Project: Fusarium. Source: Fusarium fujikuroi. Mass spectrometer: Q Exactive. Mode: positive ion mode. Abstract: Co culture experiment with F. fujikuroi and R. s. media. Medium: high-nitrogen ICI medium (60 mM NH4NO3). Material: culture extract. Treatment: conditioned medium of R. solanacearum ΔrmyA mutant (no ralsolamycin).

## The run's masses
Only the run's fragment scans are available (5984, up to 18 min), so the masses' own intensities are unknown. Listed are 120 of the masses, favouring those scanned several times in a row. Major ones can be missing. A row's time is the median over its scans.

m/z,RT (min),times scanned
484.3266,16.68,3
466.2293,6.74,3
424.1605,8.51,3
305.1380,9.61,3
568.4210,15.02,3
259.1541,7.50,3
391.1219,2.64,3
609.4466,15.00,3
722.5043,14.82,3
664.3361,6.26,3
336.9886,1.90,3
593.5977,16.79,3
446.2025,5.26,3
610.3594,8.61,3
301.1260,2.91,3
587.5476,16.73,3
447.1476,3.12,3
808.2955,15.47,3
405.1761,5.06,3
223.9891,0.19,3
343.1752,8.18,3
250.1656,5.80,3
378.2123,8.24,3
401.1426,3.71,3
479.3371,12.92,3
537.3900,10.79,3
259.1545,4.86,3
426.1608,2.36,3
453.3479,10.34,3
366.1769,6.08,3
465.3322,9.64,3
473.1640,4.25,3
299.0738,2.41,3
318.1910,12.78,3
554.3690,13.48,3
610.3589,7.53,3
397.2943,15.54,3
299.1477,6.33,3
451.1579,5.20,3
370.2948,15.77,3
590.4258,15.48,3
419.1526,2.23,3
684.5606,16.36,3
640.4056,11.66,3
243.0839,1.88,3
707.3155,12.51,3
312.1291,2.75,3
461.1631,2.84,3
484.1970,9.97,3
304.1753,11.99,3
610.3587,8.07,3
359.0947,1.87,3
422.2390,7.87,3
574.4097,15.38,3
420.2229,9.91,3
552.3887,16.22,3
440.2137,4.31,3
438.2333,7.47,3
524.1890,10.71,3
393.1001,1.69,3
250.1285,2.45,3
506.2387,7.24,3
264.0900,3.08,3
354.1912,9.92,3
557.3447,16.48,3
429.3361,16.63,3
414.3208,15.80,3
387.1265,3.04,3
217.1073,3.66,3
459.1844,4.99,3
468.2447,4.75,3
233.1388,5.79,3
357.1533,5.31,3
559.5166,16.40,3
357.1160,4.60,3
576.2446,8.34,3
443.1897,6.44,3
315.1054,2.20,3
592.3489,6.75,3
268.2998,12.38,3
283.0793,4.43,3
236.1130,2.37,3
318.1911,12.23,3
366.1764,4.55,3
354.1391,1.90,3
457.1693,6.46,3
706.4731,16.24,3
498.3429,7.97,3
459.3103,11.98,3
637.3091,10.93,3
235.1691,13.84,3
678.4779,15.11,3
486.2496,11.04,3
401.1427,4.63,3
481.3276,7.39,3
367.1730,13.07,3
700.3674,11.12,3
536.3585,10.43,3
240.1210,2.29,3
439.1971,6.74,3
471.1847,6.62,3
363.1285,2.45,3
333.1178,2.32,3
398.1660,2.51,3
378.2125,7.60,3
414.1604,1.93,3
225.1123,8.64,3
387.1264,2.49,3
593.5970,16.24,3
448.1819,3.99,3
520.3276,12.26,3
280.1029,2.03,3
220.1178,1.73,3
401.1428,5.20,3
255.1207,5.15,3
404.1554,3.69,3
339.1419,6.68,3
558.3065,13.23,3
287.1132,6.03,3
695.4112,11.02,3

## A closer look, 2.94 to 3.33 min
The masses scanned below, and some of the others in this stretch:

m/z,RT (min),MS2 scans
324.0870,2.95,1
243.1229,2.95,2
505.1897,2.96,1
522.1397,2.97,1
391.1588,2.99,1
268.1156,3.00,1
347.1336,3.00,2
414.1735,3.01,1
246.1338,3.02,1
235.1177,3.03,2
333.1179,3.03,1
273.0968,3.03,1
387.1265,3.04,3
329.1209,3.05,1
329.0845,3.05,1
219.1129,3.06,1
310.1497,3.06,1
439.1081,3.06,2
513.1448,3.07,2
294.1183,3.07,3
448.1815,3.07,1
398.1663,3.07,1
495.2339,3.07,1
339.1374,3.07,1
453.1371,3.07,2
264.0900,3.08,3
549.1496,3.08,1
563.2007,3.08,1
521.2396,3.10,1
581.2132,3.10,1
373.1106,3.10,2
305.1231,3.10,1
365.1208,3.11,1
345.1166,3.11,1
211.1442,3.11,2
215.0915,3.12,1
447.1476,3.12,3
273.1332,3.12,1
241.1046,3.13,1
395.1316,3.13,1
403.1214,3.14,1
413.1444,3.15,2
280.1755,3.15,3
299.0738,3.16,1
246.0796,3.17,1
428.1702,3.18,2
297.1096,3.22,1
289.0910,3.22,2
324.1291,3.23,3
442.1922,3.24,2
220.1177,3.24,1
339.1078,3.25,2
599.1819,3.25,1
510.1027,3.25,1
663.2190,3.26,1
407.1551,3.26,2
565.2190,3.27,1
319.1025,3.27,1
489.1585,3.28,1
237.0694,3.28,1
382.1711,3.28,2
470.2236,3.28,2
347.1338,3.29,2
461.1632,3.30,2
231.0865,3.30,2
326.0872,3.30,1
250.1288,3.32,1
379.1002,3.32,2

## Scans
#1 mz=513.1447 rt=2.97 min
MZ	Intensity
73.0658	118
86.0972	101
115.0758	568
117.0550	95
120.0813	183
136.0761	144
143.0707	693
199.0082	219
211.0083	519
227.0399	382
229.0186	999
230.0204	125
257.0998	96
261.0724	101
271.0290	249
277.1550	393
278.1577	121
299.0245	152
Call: Tentative composition C26H27Cl2N4O3+. Confidence 0.62.
Peaks: 73.0658 C4H9O+ | 86.0972 C5H12N+ | 115.0758 C6H11O2+ | 117.0550 C5H9O3+ | 120.0813 C8H10N+ | 136.0761 C8H10NO+ | 199.0082 C10H9Cl2+ | 211.0083 C11H9Cl2+ | 227.0399 C12H13Cl2+ | 277.1550 C15H21N2O3+

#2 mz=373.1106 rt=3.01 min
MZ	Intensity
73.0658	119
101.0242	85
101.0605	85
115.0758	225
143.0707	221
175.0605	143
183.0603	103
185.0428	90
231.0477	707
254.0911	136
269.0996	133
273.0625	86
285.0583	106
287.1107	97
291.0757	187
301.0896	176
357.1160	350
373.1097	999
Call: Mass differences fit C3H2O3 to 287.1107. By mass alone: 101.0605 C5H9O2+, 101.0242 C4H5O3+, 73.0658 C4H9O+. No confident formula. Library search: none.

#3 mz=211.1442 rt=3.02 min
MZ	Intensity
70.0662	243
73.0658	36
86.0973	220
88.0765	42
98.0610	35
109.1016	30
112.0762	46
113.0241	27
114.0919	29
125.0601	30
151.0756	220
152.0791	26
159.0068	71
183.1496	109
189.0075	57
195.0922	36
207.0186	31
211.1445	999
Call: Composition C11H19N2O2+; not identified further. Confidence 0.99.
Peaks: 70.0662 C4H8N+ | 73.0658 C4H9O+ | 86.0973 C5H12N+ | 88.0765 C4H10NO+ | 98.0610 C5H8NO+ | 109.1016 C8H13+ | 112.0762 C6H10NO+ (loss of C5H9NO) | 114.0919 C6H12NO+ (loss of C5H7NO) | 125.0601 C7H9O2+ (loss of C4H10N2) | 151.0756 C9H11O2+ (loss of C2H8N2) | 183.1496 C10H19N2O+ (loss of CO) | 211.1445 C11H19N2O2+ precursor

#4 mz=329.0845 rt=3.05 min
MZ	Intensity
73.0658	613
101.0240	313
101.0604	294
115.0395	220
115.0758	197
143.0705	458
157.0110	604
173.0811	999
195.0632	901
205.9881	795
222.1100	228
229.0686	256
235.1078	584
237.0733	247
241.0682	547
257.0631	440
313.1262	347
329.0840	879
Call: By mass alone: 115.0395 C5H7O3+, 101.0604 C5H9O2+, 101.0240 C4H5O3+, 73.0658 C4H9O+. No confident formula. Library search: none.

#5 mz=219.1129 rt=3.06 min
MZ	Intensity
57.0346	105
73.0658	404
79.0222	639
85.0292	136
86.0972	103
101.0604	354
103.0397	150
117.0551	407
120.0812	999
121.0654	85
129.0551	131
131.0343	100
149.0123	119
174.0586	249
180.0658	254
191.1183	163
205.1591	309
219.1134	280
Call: C12H15N2O2+; most likely C12H14N2O2 as [M+H]+. No structure assigned.

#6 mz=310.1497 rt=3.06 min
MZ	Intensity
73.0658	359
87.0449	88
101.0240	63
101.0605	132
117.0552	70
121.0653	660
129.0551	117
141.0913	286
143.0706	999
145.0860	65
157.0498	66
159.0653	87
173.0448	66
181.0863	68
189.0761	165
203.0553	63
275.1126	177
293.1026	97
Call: Mass differences fit H2O + NH3 to 275.1126. Tentative formulas, best first: C12H24NO8+ 0.79. The first would be C12H20O8 as [M+NH4]+. Under C12H24NO8+: peaks explained: 275.1126 C12H19O7+, 189.0761 C8H13O5+, 181.0863 C10H13O3+, 159.0653 C7H11O4+, 157.0498 C7H9O4+, 145.0860 C7H13O3+, 141.0913 C8H13O2+, 129.0551 C6H9O3+, 121.0653 C8H9O+, 117.0552 C5H9O3+, 101.0605 C5H9O2+, 101.0240 C4H5O3+, 87.0449 C4H7O2+, 73.0658 C4H9O+. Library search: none.

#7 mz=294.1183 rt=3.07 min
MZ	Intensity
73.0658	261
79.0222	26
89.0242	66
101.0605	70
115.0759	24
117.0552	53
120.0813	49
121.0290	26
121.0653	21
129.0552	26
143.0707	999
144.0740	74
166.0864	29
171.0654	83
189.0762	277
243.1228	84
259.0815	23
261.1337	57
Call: C11H20NO8+; most likely C11H16O8 as [M+NH4]+. No structure assigned. Confidence 0.75.
Peaks: 73.0658 C4H9O+ | 89.0242 C3H5O3+ | 101.0605 C5H9O2+ | 117.0552 C5H9O3+ | 171.0654 C8H11O4+ | 189.0762 C8H13O5+

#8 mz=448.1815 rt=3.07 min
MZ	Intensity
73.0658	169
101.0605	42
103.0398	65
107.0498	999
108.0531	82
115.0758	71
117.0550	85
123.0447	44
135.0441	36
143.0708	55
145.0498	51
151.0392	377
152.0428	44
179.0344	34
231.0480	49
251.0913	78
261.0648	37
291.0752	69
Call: Tentative composition C19H30NO11+. Confidence 0.56.
Peaks: 73.0658 C4H9O+ | 101.0605 C5H9O2+ | 103.0398 C4H7O3+ | 107.0498 C7H7O+ | 115.0758 C6H11O2+ | 117.0550 C5H9O3+ | 123.0447 C7H7O2+ | 145.0498 C6H9O4+ | 151.0392 C8H7O3+ | 251.0913 C13H15O5+

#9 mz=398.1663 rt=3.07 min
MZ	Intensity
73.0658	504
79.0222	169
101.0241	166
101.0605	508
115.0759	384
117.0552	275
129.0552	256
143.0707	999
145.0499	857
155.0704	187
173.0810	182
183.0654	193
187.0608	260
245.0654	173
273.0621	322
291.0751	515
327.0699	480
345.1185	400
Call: Tentative composition C15H28NO11+. Confidence 0.75.
Peaks: 73.0658 C4H9O+ | 101.0241 C4H5O3+ | 101.0605 C5H9O2+ | 115.0759 C6H11O2+ | 117.0552 C5H9O3+ | 129.0552 C6H9O3+ | 145.0499 C6H9O4+ | 155.0704 C8H11O3+ | 173.0810 C8H13O4+ | 183.0654 C9H11O4+ | 187.0608 C8H11O5+ | 345.1185 C15H21O9+ (loss of 2 H2O + NH3)

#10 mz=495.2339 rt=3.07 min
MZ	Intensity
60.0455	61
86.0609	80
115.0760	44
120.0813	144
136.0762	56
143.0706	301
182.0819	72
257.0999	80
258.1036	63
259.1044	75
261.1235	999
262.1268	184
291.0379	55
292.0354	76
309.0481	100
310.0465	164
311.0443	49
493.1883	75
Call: By mass alone: 120.0813 C8H10N+, 86.0609 C4H8NO+, 60.0455 C2H6NO+. No confident formula. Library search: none.

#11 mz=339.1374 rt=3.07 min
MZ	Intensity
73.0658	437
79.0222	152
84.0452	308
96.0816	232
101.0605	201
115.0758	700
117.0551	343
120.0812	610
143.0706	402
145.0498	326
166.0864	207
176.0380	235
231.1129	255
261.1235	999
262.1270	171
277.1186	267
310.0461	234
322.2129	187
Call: By mass alone: 120.0812 C8H10N+, 117.0551 C5H9O3+, 101.0605 C5H9O2+, 96.0816 C6H10N+, 84.0452 C4H6NO+, 73.0658 C4H9O+. Often a marker: 120.0812 (phenylalanine immonium), 84.0452 (glutamate or glutamine fragment); isomers are possible. Tentative formulas, best first: C16H23N2O4S+ 0.23. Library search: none.

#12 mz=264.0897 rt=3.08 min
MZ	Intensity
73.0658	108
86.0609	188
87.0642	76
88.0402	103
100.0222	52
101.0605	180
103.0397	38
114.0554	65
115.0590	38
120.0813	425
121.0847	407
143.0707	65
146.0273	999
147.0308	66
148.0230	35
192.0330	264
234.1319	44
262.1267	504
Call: By mass alone: 120.0813 C8H10N+, 114.0554 C5H8NO2+, 101.0605 C5H9O2+, 88.0402 C3H6NO2+, 86.0609 C4H8NO+, 73.0658 C4H9O+. Often a marker: 120.0813 (phenylalanine immonium); isomers are possible. No confident formula. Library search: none.

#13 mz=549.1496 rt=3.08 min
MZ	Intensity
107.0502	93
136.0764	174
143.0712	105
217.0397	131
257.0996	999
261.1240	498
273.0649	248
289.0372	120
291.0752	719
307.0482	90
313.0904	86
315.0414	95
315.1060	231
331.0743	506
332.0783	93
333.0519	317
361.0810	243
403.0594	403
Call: By mass alone: 107.0502 C7H7O+. No confident formula. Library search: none.

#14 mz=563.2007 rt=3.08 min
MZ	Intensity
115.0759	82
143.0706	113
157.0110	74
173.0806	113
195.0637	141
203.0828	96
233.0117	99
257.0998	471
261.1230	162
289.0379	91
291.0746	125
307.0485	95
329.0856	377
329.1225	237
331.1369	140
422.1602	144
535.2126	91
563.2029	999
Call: Tentative formulas, best first: C28H32N2NaO9+ 0.08. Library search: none.

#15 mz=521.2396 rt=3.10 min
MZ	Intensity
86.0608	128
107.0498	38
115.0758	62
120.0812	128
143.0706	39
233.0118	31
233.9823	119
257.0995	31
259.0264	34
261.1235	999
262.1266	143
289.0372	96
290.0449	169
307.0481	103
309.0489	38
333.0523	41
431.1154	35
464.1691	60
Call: Composition C28H33N4O6+; not identified further. A better scan would help confirm this. Confidence 0.96.
Peaks: 86.0608 C4H8NO+ | 115.0758 C6H11O2+ | 120.0812 C8H10N+ | 261.1235 C14H17N2O3+

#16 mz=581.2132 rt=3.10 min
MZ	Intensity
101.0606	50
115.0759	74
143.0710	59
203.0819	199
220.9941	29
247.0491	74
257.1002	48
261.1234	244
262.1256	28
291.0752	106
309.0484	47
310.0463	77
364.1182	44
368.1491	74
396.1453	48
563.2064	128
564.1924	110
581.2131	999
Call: Mass differences fit H2O to 563.2064. By mass alone: 101.0606 C5H9O2+. No confident formula. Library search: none.

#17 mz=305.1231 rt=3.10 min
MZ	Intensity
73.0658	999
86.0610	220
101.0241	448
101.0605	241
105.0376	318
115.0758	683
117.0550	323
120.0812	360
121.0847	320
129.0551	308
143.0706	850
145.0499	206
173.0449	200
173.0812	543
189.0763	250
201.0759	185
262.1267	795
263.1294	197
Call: Mass differences fit C5H8O4 to 173.0812. By mass alone: 120.0812 C8H10N+, 117.0550 C5H9O3+, 101.0605 C5H9O2+, 101.0241 C4H5O3+, 86.0610 C4H8NO+, 73.0658 C4H9O+. Often a marker: 120.0812 (phenylalanine immonium); isomers are possible. No confident formula. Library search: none.

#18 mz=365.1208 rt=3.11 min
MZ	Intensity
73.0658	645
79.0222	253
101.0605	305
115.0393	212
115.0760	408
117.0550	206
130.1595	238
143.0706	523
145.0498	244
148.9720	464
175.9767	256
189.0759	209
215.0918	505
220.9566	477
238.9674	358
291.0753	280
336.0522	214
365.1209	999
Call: C16H22NaO8+; most likely C16H22O8 as [M+Na]+. No structure assigned. A better scan would help confirm this. Confidence 0.72.
Peaks: 73.0658 C4H9O+ | 101.0605 C5H9O2+ | 115.0393 C5H7O3+ | 115.0760 C6H11O2+ | 117.0550 C5H9O3+ | 145.0498 C6H9O4+ | 189.0759 C8H13O5+ | 215.0918 C10H15O5+ | 365.1209 C16H22NaO8+ precursor

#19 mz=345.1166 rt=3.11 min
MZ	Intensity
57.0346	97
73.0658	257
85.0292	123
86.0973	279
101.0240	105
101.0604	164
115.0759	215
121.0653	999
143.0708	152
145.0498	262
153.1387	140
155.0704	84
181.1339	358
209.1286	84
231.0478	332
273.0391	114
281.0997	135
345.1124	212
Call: By mass alone: 101.0604 C5H9O2+, 101.0240 C4H5O3+, 86.0973 C5H12N+, 85.0292 C4H5O2+, 73.0658 C4H9O+, 57.0346 C3H5O+. Often a marker: 86.0973 (leucine or isoleucine immonium); isomers are possible. No confident formula. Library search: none.

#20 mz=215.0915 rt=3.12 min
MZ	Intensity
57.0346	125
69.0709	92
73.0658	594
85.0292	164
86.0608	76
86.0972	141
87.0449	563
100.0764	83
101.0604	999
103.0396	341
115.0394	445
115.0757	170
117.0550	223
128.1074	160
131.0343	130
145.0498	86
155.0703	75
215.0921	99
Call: By mass alone: 117.0550 C5H9O3+, 115.0394 C5H7O3+, 103.0396 C4H7O3+, 101.0604 C5H9O2+, 87.0449 C4H7O2+, 86.0608 C4H8NO+, 85.0292 C4H5O2+, 73.0658 C4H9O+, 69.0709 C5H9+, 57.0346 C3H5O+. No confident formula. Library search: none.

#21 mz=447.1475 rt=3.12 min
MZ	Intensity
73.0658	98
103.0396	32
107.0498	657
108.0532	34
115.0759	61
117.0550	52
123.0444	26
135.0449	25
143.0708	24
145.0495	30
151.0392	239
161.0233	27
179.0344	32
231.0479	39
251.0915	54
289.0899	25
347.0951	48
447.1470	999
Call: By mass alone: 117.0550 C5H9O3+, 73.0658 C4H9O+. No confident formula. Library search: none.

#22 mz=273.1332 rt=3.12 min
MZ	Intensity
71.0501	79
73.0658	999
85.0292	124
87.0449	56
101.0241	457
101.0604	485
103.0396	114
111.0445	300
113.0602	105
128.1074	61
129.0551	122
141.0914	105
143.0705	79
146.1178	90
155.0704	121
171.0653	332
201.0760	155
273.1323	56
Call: Mass differences fit C5H8O4 to 141.0914. Tentative formulas, best first: C13H21O6+ 0.84. The first would be C13H20O6 as [M+H]+. Under C13H21O6+: assigned product ions: 201.0760 C9H13O5+, 171.0653 C8H11O4+, 155.0704 C8H11O3+, 141.0914 C8H13O2+, 129.0551 C6H9O3+, 113.0602 C6H9O2+, 111.0445 C6H7O2+, 103.0396 C4H7O3+, 101.0604 C5H9O2+, 101.0241 C4H5O3+, 87.0449 C4H7O2+, 85.0292 C4H5O2+, 73.0658 C4H9O+, 71.0501 C4H7O+. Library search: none.

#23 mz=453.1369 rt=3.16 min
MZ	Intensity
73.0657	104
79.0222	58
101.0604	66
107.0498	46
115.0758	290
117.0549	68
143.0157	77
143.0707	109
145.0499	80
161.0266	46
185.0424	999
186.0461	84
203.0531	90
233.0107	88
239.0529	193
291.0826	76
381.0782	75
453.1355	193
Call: C19H26NaO11+; most likely C19H26O11 as [M+Na]+. No structure assigned. A better scan would help confirm this. Confidence 0.75.
Peaks: 73.0657 C4H9O+ | 101.0604 C5H9O2+ | 107.0498 C7H7O+ | 115.0758 C6H11O2+ | 117.0549 C5H9O3+ | 145.0499 C6H9O4+ | 185.0424 C6H10NaO5+ | 203.0531 C6H12NaO6+ | 239.0529 C9H12NaO6+ | 381.0782 C15H18NaO10+ (loss of C4H8O) | 453.1355 C19H26NaO11+ precursor

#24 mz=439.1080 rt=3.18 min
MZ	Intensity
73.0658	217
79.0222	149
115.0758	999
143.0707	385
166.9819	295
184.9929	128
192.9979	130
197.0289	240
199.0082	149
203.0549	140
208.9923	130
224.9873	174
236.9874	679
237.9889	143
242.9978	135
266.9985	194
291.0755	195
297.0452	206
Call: By mass alone: 73.0658 C4H9O+. No confident formula. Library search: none.

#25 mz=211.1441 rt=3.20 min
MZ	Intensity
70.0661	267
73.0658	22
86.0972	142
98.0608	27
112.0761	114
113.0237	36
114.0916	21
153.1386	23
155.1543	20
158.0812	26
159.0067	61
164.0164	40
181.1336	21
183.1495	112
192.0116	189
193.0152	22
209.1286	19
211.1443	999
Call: Tentatively Cyclo(proline-leucine), CC(C)CC1NC(=O)C2CCCN2C1=O or a related isomer (C11H18N2O2, [M+H]+). Confidence 0.56.
Peaks: 70.0661 C4H8N+ | 73.0658 C4H9O+ | 86.0972 C5H12N+ | 98.0608 C5H8NO+ | 112.0761 C6H10NO+ (loss of C5H9NO) | 114.0916 C6H12NO+ (loss of C5H7NO) | 153.1386 C9H17N2+ (loss of C2H2O2) | 155.1543 C9H19N2+ (loss of C2O2) | 181.1336 C10H17N2O+ (loss of CH2O) | 183.1495 C10H19N2O+ (loss of CO) | 211.1443 C11H19N2O2+ precursor

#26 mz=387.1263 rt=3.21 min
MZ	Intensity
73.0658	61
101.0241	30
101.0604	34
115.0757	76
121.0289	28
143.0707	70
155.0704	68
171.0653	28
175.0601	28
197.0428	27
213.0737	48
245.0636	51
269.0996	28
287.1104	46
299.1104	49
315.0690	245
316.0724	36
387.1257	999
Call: Tentative formulas, best first: C15H24NaO10+ 0.55; C21H23O5S+ 0.45. The first would be C15H24O10 as [M+Na]+. Under C15H24NaO10+: fragment formulas: 315.0690 C11H16NaO9+, 299.1104 C12H20NaO7+, 287.1104 C11H20NaO7+, 269.0996 C11H18NaO6+, 245.0636 C8H14NaO7+, 213.0737 C8H14NaO5+, 197.0428 C7H10NaO5+, 175.0601 C7H11O5+, 171.0653 C8H11O4+, 155.0704 C8H11O3+, 121.0289 C7H5O2+, 115.0757 C6H11O2+, 101.0604 C5H9O2+, 101.0241 C4H5O3+, 73.0658 C4H9O+. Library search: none.

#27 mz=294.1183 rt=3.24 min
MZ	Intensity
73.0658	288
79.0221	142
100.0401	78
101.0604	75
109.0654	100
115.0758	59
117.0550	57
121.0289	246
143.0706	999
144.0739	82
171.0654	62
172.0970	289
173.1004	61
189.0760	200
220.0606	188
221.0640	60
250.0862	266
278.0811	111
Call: Tentative composition C11H20NO8+. A better scan would help confirm this. Confidence 0.89.
Peaks: 73.0658 C4H9O+ | 101.0604 C5H9O2+ | 109.0654 C7H9O+ | 115.0758 C6H11O2+ | 117.0550 C5H9O3+ | 121.0289 C7H5O2+ | 171.0654 C8H11O4+ | 172.0970 C8H14NO3+ | 189.0760 C8H13O5+

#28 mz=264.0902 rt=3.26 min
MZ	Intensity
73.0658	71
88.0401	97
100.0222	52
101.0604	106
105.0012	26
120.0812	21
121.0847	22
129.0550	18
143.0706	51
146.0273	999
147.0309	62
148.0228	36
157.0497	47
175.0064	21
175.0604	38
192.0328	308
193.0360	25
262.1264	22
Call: Tentative formulas, best first: C10H18NO5S+ 0.76. The first would be C10H17NO5S as [M+H]+. Under C10H18NO5S+: fragment formulas: 192.0328 C6H10NO4S+, 157.0497 C7H9O4+, 146.0273 C5H8NO2S+, 101.0604 C5H9O2+, 100.0222 C4H6NS+, 88.0401 C3H6NO2+, 73.0658 C4H9O+. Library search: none.

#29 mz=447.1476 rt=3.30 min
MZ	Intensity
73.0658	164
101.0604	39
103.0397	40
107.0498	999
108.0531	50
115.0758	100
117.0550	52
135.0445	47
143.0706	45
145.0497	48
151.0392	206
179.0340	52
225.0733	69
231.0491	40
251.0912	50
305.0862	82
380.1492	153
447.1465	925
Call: By mass alone: 117.0550 C5H9O3+, 73.0658 C4H9O+. No confident formula. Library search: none.

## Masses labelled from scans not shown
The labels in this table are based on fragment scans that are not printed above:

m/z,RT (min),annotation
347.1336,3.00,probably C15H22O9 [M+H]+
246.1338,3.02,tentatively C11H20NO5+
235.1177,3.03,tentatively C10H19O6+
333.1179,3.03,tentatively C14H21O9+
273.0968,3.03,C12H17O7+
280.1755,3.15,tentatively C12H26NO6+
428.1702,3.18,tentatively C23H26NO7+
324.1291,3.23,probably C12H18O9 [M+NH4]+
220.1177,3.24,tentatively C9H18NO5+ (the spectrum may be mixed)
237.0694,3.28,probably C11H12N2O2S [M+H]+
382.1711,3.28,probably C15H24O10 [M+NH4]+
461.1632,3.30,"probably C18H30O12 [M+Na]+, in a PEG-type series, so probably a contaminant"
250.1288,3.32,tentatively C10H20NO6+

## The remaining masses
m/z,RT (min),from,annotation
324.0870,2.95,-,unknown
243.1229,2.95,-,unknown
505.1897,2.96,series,"probably a PEG-type polymer or detergent, in a series 44.026 Da apart in neutral mass"
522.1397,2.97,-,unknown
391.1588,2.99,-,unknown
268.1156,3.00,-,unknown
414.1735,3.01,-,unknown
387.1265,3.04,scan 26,unknown
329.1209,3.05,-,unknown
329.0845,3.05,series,"probably a PEG-type polymer or detergent, in a series 44.026 Da apart in neutral mass"
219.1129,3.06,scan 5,probably C12H14N2O2 [M+H]+
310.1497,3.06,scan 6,unknown
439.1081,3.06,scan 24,unknown
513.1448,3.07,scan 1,tentatively C26H27Cl2N4O3+
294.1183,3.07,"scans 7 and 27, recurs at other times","probably C11H16O8 [M+NH4]+ (perhaps background, or a peak's tail)"
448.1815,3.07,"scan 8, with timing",probably [M+NH4]+ of the molecule that gives 453.1371 (C19H26O11)
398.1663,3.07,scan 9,tentatively C15H28NO11+
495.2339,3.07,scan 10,unknown
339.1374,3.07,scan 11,unknown
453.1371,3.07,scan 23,probably C19H26O11 [M+Na]+
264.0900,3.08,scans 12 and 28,unknown
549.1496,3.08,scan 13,unknown
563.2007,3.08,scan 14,unknown
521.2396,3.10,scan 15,probably C28H33N4O6+
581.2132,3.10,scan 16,unknown
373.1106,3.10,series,"probably a PEG-type polymer or detergent, in a series 44.026 Da apart in neutral mass"
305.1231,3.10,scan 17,unknown
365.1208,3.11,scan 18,probably C16H22O8 [M+Na]+
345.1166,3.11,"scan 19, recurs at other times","unknown (perhaps background, or a peak's tail)"
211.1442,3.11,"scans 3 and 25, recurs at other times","tentatively Cyclo(proline-leucine) or an isomer, C11H18N2O2 [M+H]+ (perhaps background, or a peak's tail)"
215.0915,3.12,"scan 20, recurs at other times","unknown (perhaps background, or a peak's tail)"
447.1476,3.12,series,"probably a PEG-type polymer or detergent, in a series 44.026 Da apart in neutral mass"
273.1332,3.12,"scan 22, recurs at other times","unknown (perhaps background, or a peak's tail)"
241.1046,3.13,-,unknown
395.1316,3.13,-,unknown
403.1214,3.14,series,"probably a PEG-type polymer or detergent, in a series 44.026 Da apart in neutral mass"
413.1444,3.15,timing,probably [M+H-H2O]+ of the molecule that gives 453.1371 (C19H26O11)
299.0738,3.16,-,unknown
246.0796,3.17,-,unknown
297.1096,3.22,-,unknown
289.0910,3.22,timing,probably [M+H-H2O]+ of the molecule that gives 324.1291 (C12H18O9)
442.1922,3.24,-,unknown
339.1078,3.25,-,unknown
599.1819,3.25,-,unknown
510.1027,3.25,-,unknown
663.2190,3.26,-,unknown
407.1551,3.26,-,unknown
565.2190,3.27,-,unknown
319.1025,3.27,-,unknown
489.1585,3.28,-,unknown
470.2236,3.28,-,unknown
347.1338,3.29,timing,probably [M+H-H2O]+ of the molecule that gives 382.1711 (C15H24O10)
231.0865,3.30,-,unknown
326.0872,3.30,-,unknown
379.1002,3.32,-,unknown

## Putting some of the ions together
- At 3.07 min, 3 masses probably come from one molecule, C19H26O11: 453.1371 [M+Na]+, 448.1815 [M+NH4]+ and 413.1444 [M+H-H2O]+.
- At 3.23 min, 2 masses probably come from one molecule, C12H18O9: 324.1291 [M+NH4]+ and 289.0910 [M+H-H2O]+.
- At 3.28 min, 2 masses probably come from one molecule, C15H24O10: 382.1711 [M+NH4]+ and 347.1338 [M+H-H2O]+.